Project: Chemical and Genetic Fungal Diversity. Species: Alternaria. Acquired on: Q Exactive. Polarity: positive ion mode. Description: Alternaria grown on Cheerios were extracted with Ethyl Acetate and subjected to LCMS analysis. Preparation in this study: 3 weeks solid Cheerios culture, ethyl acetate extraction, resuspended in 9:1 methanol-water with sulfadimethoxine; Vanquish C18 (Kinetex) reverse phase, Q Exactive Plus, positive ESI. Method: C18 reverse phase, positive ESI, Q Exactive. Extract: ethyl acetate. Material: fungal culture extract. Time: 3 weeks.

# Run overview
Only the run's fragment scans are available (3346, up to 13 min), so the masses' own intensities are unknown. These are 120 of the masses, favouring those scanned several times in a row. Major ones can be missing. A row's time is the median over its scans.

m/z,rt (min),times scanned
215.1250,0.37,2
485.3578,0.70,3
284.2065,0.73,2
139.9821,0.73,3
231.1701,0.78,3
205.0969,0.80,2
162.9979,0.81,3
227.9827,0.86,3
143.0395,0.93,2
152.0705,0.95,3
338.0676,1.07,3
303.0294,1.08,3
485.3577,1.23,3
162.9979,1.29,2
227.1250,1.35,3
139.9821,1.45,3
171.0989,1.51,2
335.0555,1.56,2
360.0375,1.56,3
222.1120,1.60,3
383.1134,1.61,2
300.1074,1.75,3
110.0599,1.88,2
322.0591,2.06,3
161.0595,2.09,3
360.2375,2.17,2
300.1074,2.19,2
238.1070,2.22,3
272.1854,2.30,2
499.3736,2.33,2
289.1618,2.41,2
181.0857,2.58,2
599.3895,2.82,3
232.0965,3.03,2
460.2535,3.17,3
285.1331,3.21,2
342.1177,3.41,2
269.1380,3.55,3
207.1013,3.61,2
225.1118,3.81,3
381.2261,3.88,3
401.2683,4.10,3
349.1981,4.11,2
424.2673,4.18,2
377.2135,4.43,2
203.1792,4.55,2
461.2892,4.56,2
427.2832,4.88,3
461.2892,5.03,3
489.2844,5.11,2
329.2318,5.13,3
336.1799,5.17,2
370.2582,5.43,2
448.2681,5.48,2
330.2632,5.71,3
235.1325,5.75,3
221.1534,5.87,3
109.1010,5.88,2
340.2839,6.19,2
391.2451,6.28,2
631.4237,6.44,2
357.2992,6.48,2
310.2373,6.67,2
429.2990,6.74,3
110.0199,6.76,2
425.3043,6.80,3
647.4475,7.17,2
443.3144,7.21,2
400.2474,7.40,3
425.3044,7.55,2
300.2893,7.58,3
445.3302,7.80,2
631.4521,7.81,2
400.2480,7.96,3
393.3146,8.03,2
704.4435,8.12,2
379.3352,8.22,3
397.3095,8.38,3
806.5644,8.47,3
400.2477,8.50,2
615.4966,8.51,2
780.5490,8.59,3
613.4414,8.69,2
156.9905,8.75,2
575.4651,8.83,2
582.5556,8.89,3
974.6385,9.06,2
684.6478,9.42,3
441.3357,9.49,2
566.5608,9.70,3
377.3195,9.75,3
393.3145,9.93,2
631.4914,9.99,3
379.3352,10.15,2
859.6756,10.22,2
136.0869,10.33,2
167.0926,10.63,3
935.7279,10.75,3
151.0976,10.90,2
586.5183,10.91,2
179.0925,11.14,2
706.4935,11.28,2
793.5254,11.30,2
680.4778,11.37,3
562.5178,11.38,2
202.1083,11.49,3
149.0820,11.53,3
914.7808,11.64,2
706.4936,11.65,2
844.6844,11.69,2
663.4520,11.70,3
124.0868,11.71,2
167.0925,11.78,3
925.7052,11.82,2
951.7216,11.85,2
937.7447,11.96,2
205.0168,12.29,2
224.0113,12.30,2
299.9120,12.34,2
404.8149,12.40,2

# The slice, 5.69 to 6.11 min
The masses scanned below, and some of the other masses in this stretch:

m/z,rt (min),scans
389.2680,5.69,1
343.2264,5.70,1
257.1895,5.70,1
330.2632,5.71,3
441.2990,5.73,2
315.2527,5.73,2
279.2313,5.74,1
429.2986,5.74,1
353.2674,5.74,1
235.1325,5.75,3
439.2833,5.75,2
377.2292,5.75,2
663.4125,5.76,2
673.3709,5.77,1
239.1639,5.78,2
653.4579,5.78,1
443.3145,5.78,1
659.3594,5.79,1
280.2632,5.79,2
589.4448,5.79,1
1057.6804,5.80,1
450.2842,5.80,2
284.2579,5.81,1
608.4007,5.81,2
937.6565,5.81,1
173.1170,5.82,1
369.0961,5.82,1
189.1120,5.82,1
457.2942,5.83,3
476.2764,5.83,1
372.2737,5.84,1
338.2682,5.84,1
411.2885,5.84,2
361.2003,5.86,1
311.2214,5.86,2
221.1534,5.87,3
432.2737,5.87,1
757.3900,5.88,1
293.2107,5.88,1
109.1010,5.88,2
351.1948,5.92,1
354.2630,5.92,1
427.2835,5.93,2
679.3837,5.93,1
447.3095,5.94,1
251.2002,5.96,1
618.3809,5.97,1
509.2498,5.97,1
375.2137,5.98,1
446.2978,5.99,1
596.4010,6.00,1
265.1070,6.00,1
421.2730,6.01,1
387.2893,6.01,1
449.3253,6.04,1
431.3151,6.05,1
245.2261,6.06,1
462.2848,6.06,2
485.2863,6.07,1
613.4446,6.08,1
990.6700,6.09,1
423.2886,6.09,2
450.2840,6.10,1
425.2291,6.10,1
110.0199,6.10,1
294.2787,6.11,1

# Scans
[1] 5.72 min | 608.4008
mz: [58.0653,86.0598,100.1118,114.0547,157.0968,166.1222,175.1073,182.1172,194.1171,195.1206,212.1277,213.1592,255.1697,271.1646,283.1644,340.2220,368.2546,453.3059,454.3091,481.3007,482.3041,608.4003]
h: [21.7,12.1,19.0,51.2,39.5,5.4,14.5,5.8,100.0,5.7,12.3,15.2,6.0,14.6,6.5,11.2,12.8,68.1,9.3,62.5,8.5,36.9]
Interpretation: Ion formula C31H54N5O7+; adduct and structure open. Likely class: Peptidomimetics.
Annotated peaks: 58.0653 C3H8N+; 86.0598 C4H8NO+; 100.1118 C6H14N+; 114.0547 C5H8NO2+; 157.0968 C7H13N2O2+; 166.1222 C10H16NO+; 175.1073 C7H15N2O3+; 182.1172 C10H16NO2+; 194.1171 C11H16NO2+; 212.1277 C11H18NO3+; 213.1592 C11H21N2O2+; 255.1697 C13H23N2O3+; 271.1646 C13H23N2O4+; 283.1644 C14H23N2O4+; 340.2220 C17H30N3O4+; 368.2546 C19H34N3O4+; 453.3059 C23H41N4O5+; 481.3007 C24H41N4O6+; 608.4003 C31H54N5O7+ (precursor)

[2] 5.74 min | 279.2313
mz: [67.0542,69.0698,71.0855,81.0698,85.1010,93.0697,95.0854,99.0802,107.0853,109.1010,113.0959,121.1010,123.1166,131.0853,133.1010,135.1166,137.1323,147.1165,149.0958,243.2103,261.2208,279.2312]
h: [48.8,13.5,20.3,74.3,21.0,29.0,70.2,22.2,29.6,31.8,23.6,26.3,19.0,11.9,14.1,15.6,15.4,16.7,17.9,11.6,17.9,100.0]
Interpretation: Ion formula C18H31O2+; adduct and structure open. Likely class: Fatty Acyls.
Annotated peaks: 67.0542 C5H7+; 69.0698 C5H9+; 71.0855 C5H11+; 81.0698 C6H9+; 85.1010 C6H13+; 93.0697 C7H9+; 95.0854 C7H11+; 99.0802 C6H11O+; 107.0853 C8H11+; 109.1010 C8H13+; 113.0959 C7H13O+; 123.1166 C9H15+; 131.0853 C10H11+; 133.1010 C10H13+; 135.1166 C10H15+; 137.1323 C10H17+; 147.1165 C11H15+; 149.0958 C10H13O+; 243.2103 C18H27+ loss of 2 H2O; 261.2208 C18H29O+ loss of H2O; 279.2312 C18H31O2+ (precursor)

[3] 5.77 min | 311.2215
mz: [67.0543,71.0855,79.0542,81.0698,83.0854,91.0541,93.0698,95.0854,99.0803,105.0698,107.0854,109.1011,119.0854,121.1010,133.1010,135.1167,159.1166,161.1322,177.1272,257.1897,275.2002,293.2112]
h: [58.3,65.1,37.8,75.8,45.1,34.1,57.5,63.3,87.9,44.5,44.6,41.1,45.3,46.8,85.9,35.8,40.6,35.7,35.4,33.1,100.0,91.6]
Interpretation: Ion formula C18H31O4+; adduct and structure open.
Annotated peaks: 67.0543 C5H7+; 71.0855 C5H11+; 79.0542 C6H7+; 81.0698 C6H9+; 83.0854 C6H11+; 91.0541 C7H7+; 93.0698 C7H9+; 95.0854 C7H11+; 99.0803 C6H11O+; 105.0698 C8H9+; 107.0854 C8H11+; 109.1011 C8H13+; 119.0854 C9H11+; 133.1010 C10H13+; 135.1167 C10H15+; 159.1166 C12H15+; 161.1322 C12H17+; 177.1272 C12H17O+; 257.1897 C18H25O+ loss of 3 H2O; 275.2002 C18H27O2+ loss of 2 H2O; 293.2112 C18H29O3+ loss of H2O

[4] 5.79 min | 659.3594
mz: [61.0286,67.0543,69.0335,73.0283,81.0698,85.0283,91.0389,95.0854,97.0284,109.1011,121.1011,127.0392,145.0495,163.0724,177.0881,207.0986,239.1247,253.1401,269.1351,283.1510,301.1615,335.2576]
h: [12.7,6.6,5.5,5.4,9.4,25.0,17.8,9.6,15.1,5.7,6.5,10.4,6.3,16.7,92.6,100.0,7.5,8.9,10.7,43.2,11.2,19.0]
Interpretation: Low-mass fragments fit 145.0495 C6H9O4+, 127.0392 C6H7O3+, 109.1011 C8H13+, 97.0284 C5H5O2+, 95.0854 C7H11+, 91.0389 C3H7O3+, 85.0283 C4H5O2+, 81.0698 C6H9+, 73.0283 C3H5O2+, 69.0335 C4H5O+, 67.0543 C5H7+, 61.0286 C2H5O2+.

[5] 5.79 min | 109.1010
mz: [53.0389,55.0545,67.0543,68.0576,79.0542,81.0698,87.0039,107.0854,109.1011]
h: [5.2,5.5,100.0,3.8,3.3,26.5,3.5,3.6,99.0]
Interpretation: Ion formula C8H13+; adduct and structure open.
Annotated peaks: 53.0389 C4H5+ loss of C4H8; 55.0545 C4H7+ loss of C4H6; 67.0543 C5H7+ loss of C3H6; 81.0698 C6H9+ loss of C2H4; 109.1011 C8H13+ (precursor)

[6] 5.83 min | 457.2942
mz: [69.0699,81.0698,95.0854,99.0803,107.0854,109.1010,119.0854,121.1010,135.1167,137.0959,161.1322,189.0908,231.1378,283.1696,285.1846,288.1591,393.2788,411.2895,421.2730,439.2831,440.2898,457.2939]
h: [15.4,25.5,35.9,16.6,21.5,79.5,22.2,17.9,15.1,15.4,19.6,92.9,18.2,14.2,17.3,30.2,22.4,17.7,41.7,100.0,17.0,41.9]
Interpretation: Ion formula C28H41O5+; adduct and structure open. Likely class: Steroids and steroid derivatives.
Annotated peaks: 69.0699 C5H9+; 81.0698 C6H9+; 95.0854 C7H11+; 99.0803 C6H11O+; 107.0854 C8H11+; 109.1010 C8H13+; 119.0854 C9H11+; 135.1167 C10H15+; 137.0959 C9H13O+; 161.1322 C12H17+; 189.0908 C12H13O2+; 231.1378 C15H19O2+; 283.1696 C19H23O2+; 285.1846 C19H25O2+; 393.2788 C27H37O2+ loss of CH2O2 + H2O; 411.2895 C27H39O3+ loss of CH2O2; 421.2730 C28H37O3+ loss of 2 H2O; 439.2831 C28H39O4+ loss of H2O; 457.2939 C28H41O5+ (precursor)

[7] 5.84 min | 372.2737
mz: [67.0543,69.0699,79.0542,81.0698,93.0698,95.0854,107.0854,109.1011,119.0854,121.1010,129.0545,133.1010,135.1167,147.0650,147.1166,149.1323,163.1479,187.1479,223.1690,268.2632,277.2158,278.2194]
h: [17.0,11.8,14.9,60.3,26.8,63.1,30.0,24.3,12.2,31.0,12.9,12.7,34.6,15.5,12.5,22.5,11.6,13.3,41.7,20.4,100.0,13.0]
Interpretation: Ion formula C20H38NO5+; adduct and structure open.
Annotated peaks: 67.0543 C5H7+; 69.0699 C5H9+; 79.0542 C6H7+; 81.0698 C6H9+; 93.0698 C7H9+; 95.0854 C7H11+; 107.0854 C8H11+; 109.1011 C8H13+; 119.0854 C9H11+; 129.0545 C6H9O3+; 133.1010 C10H13+; 135.1167 C10H15+; 147.0650 C6H11O4+; 147.1166 C11H15+; 149.1323 C11H17+; 163.1479 C12H19+; 187.1479 C14H19+; 223.1690 C14H23O2+; 268.2632 C17H34NO+; 277.2158 C18H29O2+

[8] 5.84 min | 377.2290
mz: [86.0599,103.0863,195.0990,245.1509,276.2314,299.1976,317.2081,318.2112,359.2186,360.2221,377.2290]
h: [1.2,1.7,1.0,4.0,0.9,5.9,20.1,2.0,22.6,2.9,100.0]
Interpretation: C20H34NaO5+; most likely C20H34O5 as [M+Na]+. No structure assigned.
Annotated peaks: 195.0990 C9H16NaO3+; 245.1509 C14H22NaO2+; 299.1976 C18H28NaO2+ loss of C2H6O3; 317.2081 C18H30NaO3+ loss of C2H4O2; 359.2186 C20H32NaO4+ loss of H2O; 377.2290 C20H34NaO5+ (precursor)

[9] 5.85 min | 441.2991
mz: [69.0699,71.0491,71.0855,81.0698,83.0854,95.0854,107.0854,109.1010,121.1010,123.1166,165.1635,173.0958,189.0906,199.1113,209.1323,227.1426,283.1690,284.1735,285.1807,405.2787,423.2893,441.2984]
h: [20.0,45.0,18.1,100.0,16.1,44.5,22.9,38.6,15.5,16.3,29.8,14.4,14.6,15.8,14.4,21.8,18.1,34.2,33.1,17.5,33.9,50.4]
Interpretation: Ion formula C28H41O4+; adduct and structure open.
Annotated peaks: 69.0699 C5H9+; 71.0491 C4H7O+; 71.0855 C5H11+; 81.0698 C6H9+; 83.0854 C6H11+; 95.0854 C7H11+; 107.0854 C8H11+; 109.1010 C8H13+; 123.1166 C9H15+; 165.1635 C12H21+; 173.0958 C12H13O+; 189.0906 C12H13O2+; 199.1113 C14H15O+; 209.1323 C16H17+; 227.1426 C16H19O+; 283.1690 C19H23O2+; 405.2787 C28H37O2+ loss of 2 H2O; 423.2893 C28H39O3+ loss of H2O; 441.2984 C28H41O4+ (precursor)

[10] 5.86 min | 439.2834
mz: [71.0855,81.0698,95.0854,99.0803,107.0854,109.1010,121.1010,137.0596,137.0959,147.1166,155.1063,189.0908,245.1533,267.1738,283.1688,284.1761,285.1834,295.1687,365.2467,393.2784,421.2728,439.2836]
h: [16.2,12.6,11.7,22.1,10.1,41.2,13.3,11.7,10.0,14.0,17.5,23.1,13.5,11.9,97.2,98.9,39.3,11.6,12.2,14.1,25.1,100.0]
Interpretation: Ion formula C28H39O4+; adduct and structure open.
Annotated peaks: 71.0855 C5H11+; 81.0698 C6H9+; 95.0854 C7H11+; 99.0803 C6H11O+; 107.0854 C8H11+; 109.1010 C8H13+; 137.0596 C8H9O2+; 137.0959 C9H13O+; 147.1166 C11H15+; 155.1063 C9H15O2+; 189.0908 C12H13O2+; 245.1533 C16H21O2+; 267.1738 C19H23O+; 283.1688 C19H23O2+; 284.1761 C19H24O2+•; 295.1687 C20H23O2+; 365.2467 C25H33O2+ loss of C3H6O2; 393.2784 C27H37O2+ loss of CH2O2; 421.2728 C28H37O3+ loss of H2O; 439.2836 C28H39O4+ (precursor)

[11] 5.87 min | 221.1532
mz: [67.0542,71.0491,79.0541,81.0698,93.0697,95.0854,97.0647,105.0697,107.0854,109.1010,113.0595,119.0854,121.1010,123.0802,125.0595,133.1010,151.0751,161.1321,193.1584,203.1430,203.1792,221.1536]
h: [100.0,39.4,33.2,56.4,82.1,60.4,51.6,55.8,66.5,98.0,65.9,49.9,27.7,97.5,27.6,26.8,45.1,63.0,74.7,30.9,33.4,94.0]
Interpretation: Ion formula C14H21O2+; adduct and structure open.
Annotated peaks: 67.0542 C5H7+; 71.0491 C4H7O+; 79.0541 C6H7+; 81.0698 C6H9+; 93.0697 C7H9+; 95.0854 C7H11+; 97.0647 C6H9O+; 105.0697 C8H9+; 107.0854 C8H11+; 109.1010 C8H13+; 113.0595 C6H9O2+; 119.0854 C9H11+; 123.0802 C8H11O+ loss of C6H10O; 125.0595 C7H9O2+ loss of C7H12; 133.1010 C10H13+ loss of C4H8O2; 151.0751 C9H11O2+ loss of C5H10; 161.1321 C12H17+ loss of C2H4O2; 193.1584 C13H21O+ loss of CO; 203.1430 C14H19O+ loss of H2O; 221.1536 C14H21O2+ (precursor)

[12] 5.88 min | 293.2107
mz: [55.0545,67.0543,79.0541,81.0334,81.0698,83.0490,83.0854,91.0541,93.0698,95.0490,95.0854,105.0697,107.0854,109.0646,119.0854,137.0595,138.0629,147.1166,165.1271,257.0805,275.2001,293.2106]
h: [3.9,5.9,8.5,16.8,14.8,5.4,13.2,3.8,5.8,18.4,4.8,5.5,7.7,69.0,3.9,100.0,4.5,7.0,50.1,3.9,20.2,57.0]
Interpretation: Ion formula C18H29O3+; adduct and structure open.
Annotated peaks: 67.0543 C5H7+; 79.0541 C6H7+; 81.0334 C5H5O+; 81.0698 C6H9+; 83.0490 C5H7O+; 83.0854 C6H11+; 93.0698 C7H9+; 95.0490 C6H7O+; 95.0854 C7H11+; 105.0697 C8H9+; 107.0854 C8H11+; 109.0646 C7H9O+; 137.0595 C8H9O2+; 147.1166 C11H15+; 165.1271 C11H17O+; 275.2001 C18H27O2+ loss of H2O; 293.2106 C18H29O3+ (precursor)

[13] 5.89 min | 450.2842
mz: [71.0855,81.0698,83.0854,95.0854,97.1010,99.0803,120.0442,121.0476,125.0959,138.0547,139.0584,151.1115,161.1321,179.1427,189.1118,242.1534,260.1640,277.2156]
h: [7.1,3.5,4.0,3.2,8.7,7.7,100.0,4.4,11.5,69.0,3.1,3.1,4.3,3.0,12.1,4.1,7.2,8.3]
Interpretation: C25H40NO6+; most likely C25H39NO6 as [M+H]+. No structure assigned.
Annotated peaks: 71.0855 C5H11+; 83.0854 C6H11+; 97.1010 C7H13+; 99.0803 C6H11O+; 120.0442 C7H6NO+; 125.0959 C8H13O+; 138.0547 C7H8NO2+; 161.1321 C12H17+; 189.1118 C9H17O4+; 242.1534 C16H20NO+; 260.1640 C16H22NO2+; 277.2156 C18H29O2+

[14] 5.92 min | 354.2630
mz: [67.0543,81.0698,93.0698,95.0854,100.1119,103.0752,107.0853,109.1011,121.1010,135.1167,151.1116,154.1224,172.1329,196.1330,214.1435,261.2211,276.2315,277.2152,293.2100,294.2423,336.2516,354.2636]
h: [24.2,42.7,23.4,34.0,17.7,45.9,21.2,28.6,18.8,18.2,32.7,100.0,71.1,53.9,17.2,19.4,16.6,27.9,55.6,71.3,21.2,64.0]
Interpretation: Ion formula C20H36NO4+; adduct and structure open.
Annotated peaks: 67.0543 C5H7+; 81.0698 C6H9+; 93.0698 C7H9+; 95.0854 C7H11+; 100.1119 C6H14N+; 103.0752 C5H11O2+; 107.0853 C8H11+; 109.1011 C8H13+; 135.1167 C10H15+; 151.1116 C10H15O+; 154.1224 C9H16NO+; 172.1329 C9H18NO2+; 196.1330 C11H18NO2+; 214.1435 C11H20NO3+; 261.2211 C18H29O+ loss of C2H7NO3; 276.2315 C18H30NO+ loss of C2H6O3; 277.2152 C18H29O2+ loss of C2H7NO2; 293.2100 C18H29O3+ loss of C2H7NO; 294.2423 C18H32NO2+ loss of C2H4O2; 354.2636 C20H36NO4+ (precursor)

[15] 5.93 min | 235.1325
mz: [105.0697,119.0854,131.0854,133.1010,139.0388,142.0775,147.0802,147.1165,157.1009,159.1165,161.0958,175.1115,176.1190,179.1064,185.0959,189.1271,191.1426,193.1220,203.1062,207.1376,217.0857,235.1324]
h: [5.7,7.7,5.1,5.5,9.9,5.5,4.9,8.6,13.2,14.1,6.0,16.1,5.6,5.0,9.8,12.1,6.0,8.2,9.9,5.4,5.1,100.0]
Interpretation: Ion formula C14H19O3+; adduct and structure open. Likely class: Pyrans.
Annotated peaks: 105.0697 C8H9+; 119.0854 C9H11+; 131.0854 C10H11+; 133.1010 C10H13+; 139.0388 C7H7O3+ loss of C7H12; 142.0775 C11H10+•; 147.0802 C10H11O+ loss of C4H8O2; 147.1165 C11H15+ loss of C3H4O3; 157.1009 C12H13+ loss of C2H6O3; 159.1165 C12H15+ loss of C2H4O3; 161.0958 C11H13O+ loss of C3H6O2; 175.1115 C12H15O+ loss of C2H4O2; 176.1190 C12H16O+•; 179.1064 C11H15O2+ loss of C3H4O; 185.0959 C13H13O+; 189.1271 C13H17O+ loss of CH2O2; 191.1426 C13H19O+ loss of CO2; 193.1220 C12H17O2+ loss of C2H2O; 203.1062 C13H15O2+ loss of CH4O; 207.1376 C13H19O2+ loss of CO; 235.1324 C14H19O3+ (precursor)

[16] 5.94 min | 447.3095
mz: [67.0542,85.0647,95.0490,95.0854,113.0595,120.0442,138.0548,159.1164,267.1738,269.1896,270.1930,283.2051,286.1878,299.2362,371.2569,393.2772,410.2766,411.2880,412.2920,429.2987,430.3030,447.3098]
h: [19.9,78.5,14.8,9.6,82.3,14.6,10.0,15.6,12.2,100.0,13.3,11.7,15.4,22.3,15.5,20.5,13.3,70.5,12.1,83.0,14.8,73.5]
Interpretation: Ion formula C27H43O5+; adduct and structure open. Likely class: Steroids and steroid derivatives.
Annotated peaks: 67.0542 C5H7+; 85.0647 C5H9O+; 95.0490 C6H7O+; 95.0854 C7H11+; 113.0595 C6H9O2+; 159.1164 C12H15+; 269.1896 C19H25O+; 283.2051 C20H27O+; 299.2362 C21H31O+; 371.2569 C24H35O3+ loss of C3H8O2; 393.2772 C27H37O2+ loss of 3 H2O; 411.2880 C27H39O3+ loss of 2 H2O; 429.2987 C27H41O4+ loss of H2O; 447.3098 C27H43O5+ (precursor)

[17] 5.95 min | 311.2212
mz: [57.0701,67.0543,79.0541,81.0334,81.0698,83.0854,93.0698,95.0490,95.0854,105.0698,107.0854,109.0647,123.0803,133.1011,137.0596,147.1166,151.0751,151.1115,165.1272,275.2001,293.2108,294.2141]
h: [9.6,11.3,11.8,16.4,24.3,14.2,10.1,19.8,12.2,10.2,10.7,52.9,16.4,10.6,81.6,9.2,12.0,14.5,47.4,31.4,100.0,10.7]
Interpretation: Ion formula C18H31O4+; adduct and structure open.
Annotated peaks: 57.0701 C4H9+; 67.0543 C5H7+; 79.0541 C6H7+; 81.0334 C5H5O+; 81.0698 C6H9+; 83.0854 C6H11+; 93.0698 C7H9+; 95.0490 C6H7O+; 95.0854 C7H11+; 105.0698 C8H9+; 107.0854 C8H11+; 109.0647 C7H9O+; 123.0803 C8H11O+; 133.1011 C10H13+; 137.0596 C8H9O2+; 147.1166 C11H15+; 151.0751 C9H11O2+; 151.1115 C10H15O+; 165.1272 C11H17O+; 275.2001 C18H27O2+ loss of 2 H2O; 293.2108 C18H29O3+ loss of H2O

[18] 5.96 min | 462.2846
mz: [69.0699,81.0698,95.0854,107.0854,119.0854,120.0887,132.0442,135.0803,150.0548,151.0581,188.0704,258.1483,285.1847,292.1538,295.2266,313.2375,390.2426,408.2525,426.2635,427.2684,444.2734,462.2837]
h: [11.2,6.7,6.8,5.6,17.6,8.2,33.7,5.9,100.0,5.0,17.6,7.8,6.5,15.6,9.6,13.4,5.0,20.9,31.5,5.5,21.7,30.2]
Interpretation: Ion formula C26H40NO6+; adduct and structure open.
Annotated peaks: 69.0699 C5H9+; 81.0698 C6H9+; 95.0854 C7H11+; 107.0854 C8H11+; 119.0854 C9H11+; 132.0442 C8H6NO+; 135.0803 C9H11O+; 150.0548 C8H8NO2+; 188.0704 C11H10NO2+; 258.1483 C16H20NO2+; 285.1847 C19H25O2+; 292.1538 C16H22NO4+; 295.2266 C18H31O3+; 313.2375 C18H33O4+; 390.2426 C26H32NO2+; 408.2525 C26H34NO3+ loss of 3 H2O; 426.2635 C26H36NO4+ loss of 2 H2O; 444.2734 C26H38NO5+ loss of H2O; 462.2837 C26H40NO6+ (precursor)

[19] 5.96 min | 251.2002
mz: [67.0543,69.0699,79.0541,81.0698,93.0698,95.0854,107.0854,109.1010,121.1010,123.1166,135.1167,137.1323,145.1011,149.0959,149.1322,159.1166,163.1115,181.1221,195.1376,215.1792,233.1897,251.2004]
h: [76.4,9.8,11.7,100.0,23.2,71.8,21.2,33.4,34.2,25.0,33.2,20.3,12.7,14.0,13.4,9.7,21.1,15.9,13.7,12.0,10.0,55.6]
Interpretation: Ion formula C16H27O2+; adduct and structure open. Likely class: Fatty Acyls.
Annotated peaks: 67.0543 C5H7+; 69.0699 C5H9+; 79.0541 C6H7+; 81.0698 C6H9+; 93.0698 C7H9+; 95.0854 C7H11+; 107.0854 C8H11+; 109.1010 C8H13+; 123.1166 C9H15+; 135.1167 C10H15+; 137.1323 C10H17+; 149.0959 C10H13O+; 149.1322 C11H17+; 163.1115 C11H15O+ loss of C5H12O; 181.1221 C11H17O2+ loss of C5H10; 195.1376 C12H19O2+ loss of C4H8; 215.1792 C16H23+ loss of 2 H2O; 233.1897 C16H25O+ loss of H2O; 251.2004 C16H27O2+ (precursor)

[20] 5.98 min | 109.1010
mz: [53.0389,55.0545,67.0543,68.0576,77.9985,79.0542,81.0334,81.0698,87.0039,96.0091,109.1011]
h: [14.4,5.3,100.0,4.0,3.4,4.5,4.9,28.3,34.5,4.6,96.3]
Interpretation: Ion formula C8H13+; adduct and structure open. Possibly formed in the source.
Annotated peaks: 53.0389 C4H5+ loss of C4H8; 55.0545 C4H7+ loss of C4H6; 67.0543 C5H7+ loss of C3H6; 79.0542 C6H7+ loss of C2H6; 81.0698 C6H9+ loss of C2H4; 109.1011 C8H13+ (precursor)

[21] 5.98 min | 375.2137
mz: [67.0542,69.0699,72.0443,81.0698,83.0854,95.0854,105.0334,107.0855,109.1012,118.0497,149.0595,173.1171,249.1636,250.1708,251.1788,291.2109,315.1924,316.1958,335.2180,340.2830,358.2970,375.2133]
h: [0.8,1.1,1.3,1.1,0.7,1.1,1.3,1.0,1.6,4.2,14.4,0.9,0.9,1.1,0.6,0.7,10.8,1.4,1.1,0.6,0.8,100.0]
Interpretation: C20H32NaO5+; most likely C20H32O5 as [M+Na]+. No structure assigned.
Annotated peaks: 67.0542 C5H7+; 69.0699 C5H9+; 81.0698 C6H9+; 83.0854 C6H11+; 95.0854 C7H11+; 105.0334 C7H5O+; 107.0855 C8H11+; 109.1012 C8H13+; 149.0595 C9H9O2+; 173.1171 C9H17O3+; 249.1636 C19H21+; 251.1788 C19H23+; 315.1924 C18H28NaO3+ loss of C2H4O2; 375.2133 C20H32NaO5+ (precursor)

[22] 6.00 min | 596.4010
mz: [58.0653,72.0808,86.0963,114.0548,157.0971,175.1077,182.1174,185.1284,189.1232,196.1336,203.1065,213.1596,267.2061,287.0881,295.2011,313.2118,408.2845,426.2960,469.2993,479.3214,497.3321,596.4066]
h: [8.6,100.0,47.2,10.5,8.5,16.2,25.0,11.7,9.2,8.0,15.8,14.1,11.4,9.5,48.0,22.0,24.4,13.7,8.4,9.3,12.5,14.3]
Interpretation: C30H54N5O7+; most likely C30H53N5O7 as [M+H]+. No structure assigned.
Structure candidates for C30H53N5O7 [M+H]+, most likely first: Isariin B, CCCCCCC1CC(=O)NCC(=O)NC(C(C)C)C(=O)NC(CC(C)C)C(=O)NC(C)C(=O)NC(C(C)C)C(=O)O1: 29%; CCCCC(C)C1CC(=O)NCC(=O)NC(C(C)C)C(=O)NC(CC(C)C)C(=O)NC(C)C(=O)NC(C(C)C)C(=O)O1: 19%; none of these: 52%
Annotated peaks: 58.0653 C3H8N+; 72.0808 C4H10N+; 86.0963 C5H12N+; 114.0548 C5H8NO2+; 157.0971 C7H13N2O2+; 175.1077 C7H15N2O3+; 182.1174 C10H16NO2+; 185.1284 C9H17N2O2+; 189.1232 C8H17N2O3+; 196.1336 C11H18NO2+; 203.1065 C13H15O2+; 213.1596 C11H21N2O2+; 267.2061 C15H27N2O2+; 295.2011 C16H27N2O3+; 313.2118 C16H29N2O4+; 408.2845 C22H38N3O4+; 426.2960 C22H40N3O5+; 479.3214 C25H43N4O5+; 497.3321 C25H45N4O6+ loss of C5H9NO; 596.4066 C30H54N5O7+ (precursor)

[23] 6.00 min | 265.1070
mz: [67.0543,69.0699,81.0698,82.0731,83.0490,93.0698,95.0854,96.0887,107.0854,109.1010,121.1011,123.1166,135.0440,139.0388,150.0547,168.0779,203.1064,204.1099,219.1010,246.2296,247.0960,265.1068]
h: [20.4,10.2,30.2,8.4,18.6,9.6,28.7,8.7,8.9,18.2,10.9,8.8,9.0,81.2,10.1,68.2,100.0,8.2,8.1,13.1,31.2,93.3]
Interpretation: Ion formula C14H17O5+; adduct and structure open.
Annotated peaks: 67.0543 C5H7+; 69.0699 C5H9+; 81.0698 C6H9+; 83.0490 C5H7O+; 93.0698 C7H9+; 95.0854 C7H11+; 107.0854 C8H11+; 109.1010 C8H13+; 135.0440 C8H7O2+; 139.0388 C7H7O3+; 168.0779 C9H12O3+•; 203.1064 C13H15O2+ loss of CH2O3; 219.1010 C13H15O3+ loss of CH2O2; 247.0960 C14H15O4+ loss of H2O; 265.1068 C14H17O5+ (precursor)

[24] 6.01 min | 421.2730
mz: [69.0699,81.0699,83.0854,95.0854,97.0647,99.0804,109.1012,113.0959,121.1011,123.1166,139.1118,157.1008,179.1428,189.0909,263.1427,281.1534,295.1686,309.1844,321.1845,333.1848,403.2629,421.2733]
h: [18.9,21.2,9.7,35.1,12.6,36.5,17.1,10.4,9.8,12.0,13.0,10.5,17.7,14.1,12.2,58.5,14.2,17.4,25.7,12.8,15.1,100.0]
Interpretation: The ion is best explained as C28H37O3+.
Annotated peaks: 69.0699 C5H9+; 81.0699 C6H9+; 83.0854 C6H11+; 95.0854 C7H11+; 97.0647 C6H9O+; 99.0804 C6H11O+; 109.1012 C8H13+; 113.0959 C7H13O+; 123.1166 C9H15+; 139.1118 C9H15O+; 157.1008 C12H13+; 179.1428 C12H19O+; 189.0909 C12H13O2+; 263.1427 C19H19O+; 281.1534 C19H21O2+; 295.1686 C20H23O2+; 309.1844 C21H25O2+; 321.1845 C22H25O2+; 333.1848 C23H25O2+ loss of C5H12O; 403.2629 C28H35O2+ loss of H2O; 421.2733 C28H37O3+ (precursor)

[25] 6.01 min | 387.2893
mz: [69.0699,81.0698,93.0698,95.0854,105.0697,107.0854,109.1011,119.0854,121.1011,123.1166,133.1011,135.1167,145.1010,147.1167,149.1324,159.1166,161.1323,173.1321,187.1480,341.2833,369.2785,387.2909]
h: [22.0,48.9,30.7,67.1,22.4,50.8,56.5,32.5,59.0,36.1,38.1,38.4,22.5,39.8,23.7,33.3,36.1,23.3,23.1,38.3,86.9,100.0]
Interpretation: Ion formula C25H39O3+; adduct and structure open. Likely class: Prenol lipids.
Annotated peaks: 69.0699 C5H9+; 81.0698 C6H9+; 93.0698 C7H9+; 95.0854 C7H11+; 105.0697 C8H9+; 107.0854 C8H11+; 109.1011 C8H13+; 119.0854 C9H11+; 123.1166 C9H15+; 133.1011 C10H13+; 135.1167 C10H15+; 145.1010 C11H13+; 147.1167 C11H15+; 149.1324 C11H17+; 159.1166 C12H15+; 161.1323 C12H17+; 173.1321 C13H17+; 187.1480 C14H19+; 341.2833 C24H37O+ loss of CH2O2; 369.2785 C25H37O2+ loss of H2O; 387.2909 C25H39O3+ (precursor)

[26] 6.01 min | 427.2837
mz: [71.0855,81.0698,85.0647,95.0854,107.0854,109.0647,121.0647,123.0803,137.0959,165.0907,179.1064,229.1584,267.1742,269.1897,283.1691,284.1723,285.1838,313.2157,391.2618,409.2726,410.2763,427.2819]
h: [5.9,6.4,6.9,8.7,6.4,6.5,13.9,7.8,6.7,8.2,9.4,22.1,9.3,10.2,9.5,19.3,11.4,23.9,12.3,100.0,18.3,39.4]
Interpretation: Ion formula C27H39O4+; adduct and structure open.
Annotated peaks: 71.0855 C5H11+; 81.0698 C6H9+; 85.0647 C5H9O+; 95.0854 C7H11+; 107.0854 C8H11+; 109.0647 C7H9O+; 121.0647 C8H9O+; 123.0803 C8H11O+; 137.0959 C9H13O+; 165.0907 C10H13O2+; 179.1064 C11H15O2+; 229.1584 C16H21O+; 267.1742 C19H23O+; 269.1897 C19H25O+; 283.1691 C19H23O2+; 285.1838 C19H25O2+; 313.2157 C21H29O2+; 391.2618 C27H35O2+ loss of 2 H2O; 409.2726 C27H37O3+ loss of H2O; 427.2819 C27H39O4+ (precursor)

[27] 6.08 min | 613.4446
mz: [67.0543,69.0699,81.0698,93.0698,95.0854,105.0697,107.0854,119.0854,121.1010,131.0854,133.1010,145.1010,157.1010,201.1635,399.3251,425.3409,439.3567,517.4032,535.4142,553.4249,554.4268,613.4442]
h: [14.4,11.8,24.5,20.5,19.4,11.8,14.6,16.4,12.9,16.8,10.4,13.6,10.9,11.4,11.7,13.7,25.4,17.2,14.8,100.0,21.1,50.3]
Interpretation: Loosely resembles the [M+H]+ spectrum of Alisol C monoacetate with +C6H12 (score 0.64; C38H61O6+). Ranked ion formulas (unconfirmed): C38H61O6+ 0.77. If C38H61O6+: assigned ions: 553.4249 C36H57O4+, 535.4142 C36H55O3+, 517.4032 C36H53O2+, 439.3567 C30H47O2+, 425.3409 C29H45O2+, 399.3251 C27H43O2+, 201.1635 C15H21+, 157.1010 C12H13+, 145.1010 C11H13+, 133.1010 C10H13+, 131.0854 C10H11+, 119.0854 C9H11+, 107.0854 C8H11+, 105.0697 C8H9+, 95.0854 C7H11+, 93.0698 C7H9+, 81.0698 C6H9+, 69.0699 C5H9+, 67.0543 C5H7+. Precursor loses C2H4O2 to 553.4249.

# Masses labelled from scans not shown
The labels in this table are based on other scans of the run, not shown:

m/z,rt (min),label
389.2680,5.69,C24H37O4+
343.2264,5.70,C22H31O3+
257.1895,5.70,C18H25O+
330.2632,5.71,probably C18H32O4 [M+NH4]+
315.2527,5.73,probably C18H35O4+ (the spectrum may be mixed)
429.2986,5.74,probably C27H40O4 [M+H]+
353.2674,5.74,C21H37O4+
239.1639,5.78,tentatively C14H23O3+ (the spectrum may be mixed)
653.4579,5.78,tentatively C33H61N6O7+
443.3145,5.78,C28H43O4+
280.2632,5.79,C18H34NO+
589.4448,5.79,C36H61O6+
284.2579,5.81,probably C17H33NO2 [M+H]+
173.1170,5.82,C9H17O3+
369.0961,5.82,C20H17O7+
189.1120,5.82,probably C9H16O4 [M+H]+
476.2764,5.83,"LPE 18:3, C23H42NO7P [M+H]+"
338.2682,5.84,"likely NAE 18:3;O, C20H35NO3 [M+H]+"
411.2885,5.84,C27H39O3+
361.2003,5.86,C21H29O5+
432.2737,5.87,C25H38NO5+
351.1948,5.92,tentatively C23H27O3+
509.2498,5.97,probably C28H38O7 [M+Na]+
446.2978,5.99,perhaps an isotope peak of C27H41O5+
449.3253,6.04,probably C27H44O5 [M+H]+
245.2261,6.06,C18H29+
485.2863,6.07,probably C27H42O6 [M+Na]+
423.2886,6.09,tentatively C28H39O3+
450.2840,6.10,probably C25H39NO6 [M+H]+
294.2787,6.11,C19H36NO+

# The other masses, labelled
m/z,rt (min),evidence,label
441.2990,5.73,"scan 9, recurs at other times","C28H41O4+ (perhaps background, or a peak's tail)"
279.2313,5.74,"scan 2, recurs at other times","C18H31O2+ (perhaps background, or a peak's tail)"
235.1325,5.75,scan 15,C14H19O3+
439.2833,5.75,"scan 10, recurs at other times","C28H39O4+ (perhaps background, or a peak's tail)"
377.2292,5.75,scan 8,probably C20H34O5 [M+Na]+
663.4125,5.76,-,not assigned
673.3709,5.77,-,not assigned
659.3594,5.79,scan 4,not assigned
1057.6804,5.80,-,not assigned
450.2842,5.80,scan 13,probably C25H39NO6 [M+H]+
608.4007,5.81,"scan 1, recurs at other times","C31H54N5O7+ (perhaps background, or a peak's tail)"
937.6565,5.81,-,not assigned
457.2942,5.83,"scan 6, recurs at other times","C28H41O5+ (perhaps background, or a peak's tail)"
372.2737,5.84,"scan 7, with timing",probably [M+NH4]+ of the molecule that gives 377.2292 (C20H34O5)
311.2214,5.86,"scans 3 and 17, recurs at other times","C18H31O4+ (perhaps background, or a peak's tail)"
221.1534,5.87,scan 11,C14H21O2+
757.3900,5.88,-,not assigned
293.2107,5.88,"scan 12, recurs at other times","C18H29O3+ (perhaps background, or a peak's tail)"
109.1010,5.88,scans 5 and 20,C8H13+
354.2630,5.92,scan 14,C20H36NO4+
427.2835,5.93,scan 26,C27H39O4+
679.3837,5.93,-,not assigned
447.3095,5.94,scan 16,C27H43O5+
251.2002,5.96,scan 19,C16H27O2+
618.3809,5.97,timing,probably [M+Na]+ of the molecule that gives 596.4010 (C30H53N5O7)
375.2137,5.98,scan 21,probably C20H32O5 [M+Na]+
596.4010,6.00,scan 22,probably C30H53N5O7 [M+H]+
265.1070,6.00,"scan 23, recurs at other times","C14H17O5+ (perhaps background, or a peak's tail)"
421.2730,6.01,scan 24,C28H37O3+
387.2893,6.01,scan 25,C25H39O3+
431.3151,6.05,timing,probably [M+H-H2O]+ of the molecule that gives 449.3253 (C27H44O5)
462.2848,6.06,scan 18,C26H40NO6+
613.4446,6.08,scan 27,not assigned
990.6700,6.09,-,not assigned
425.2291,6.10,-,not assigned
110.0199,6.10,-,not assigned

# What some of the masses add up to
- At 5.75 min, 2 masses probably come from one molecule, C20H34O5: 377.2292 [M+Na]+ and 372.2737 [M+NH4]+.
- At 6.00 min, 2 masses probably come from one molecule, C30H53N5O7: 596.4010 [M+H]+ and 618.3809 [M+Na]+.
- At 6.04 min, 2 masses probably come from one molecule, C27H44O5: 449.3253 [M+H]+ and 431.3151 [M+H-H2O]+.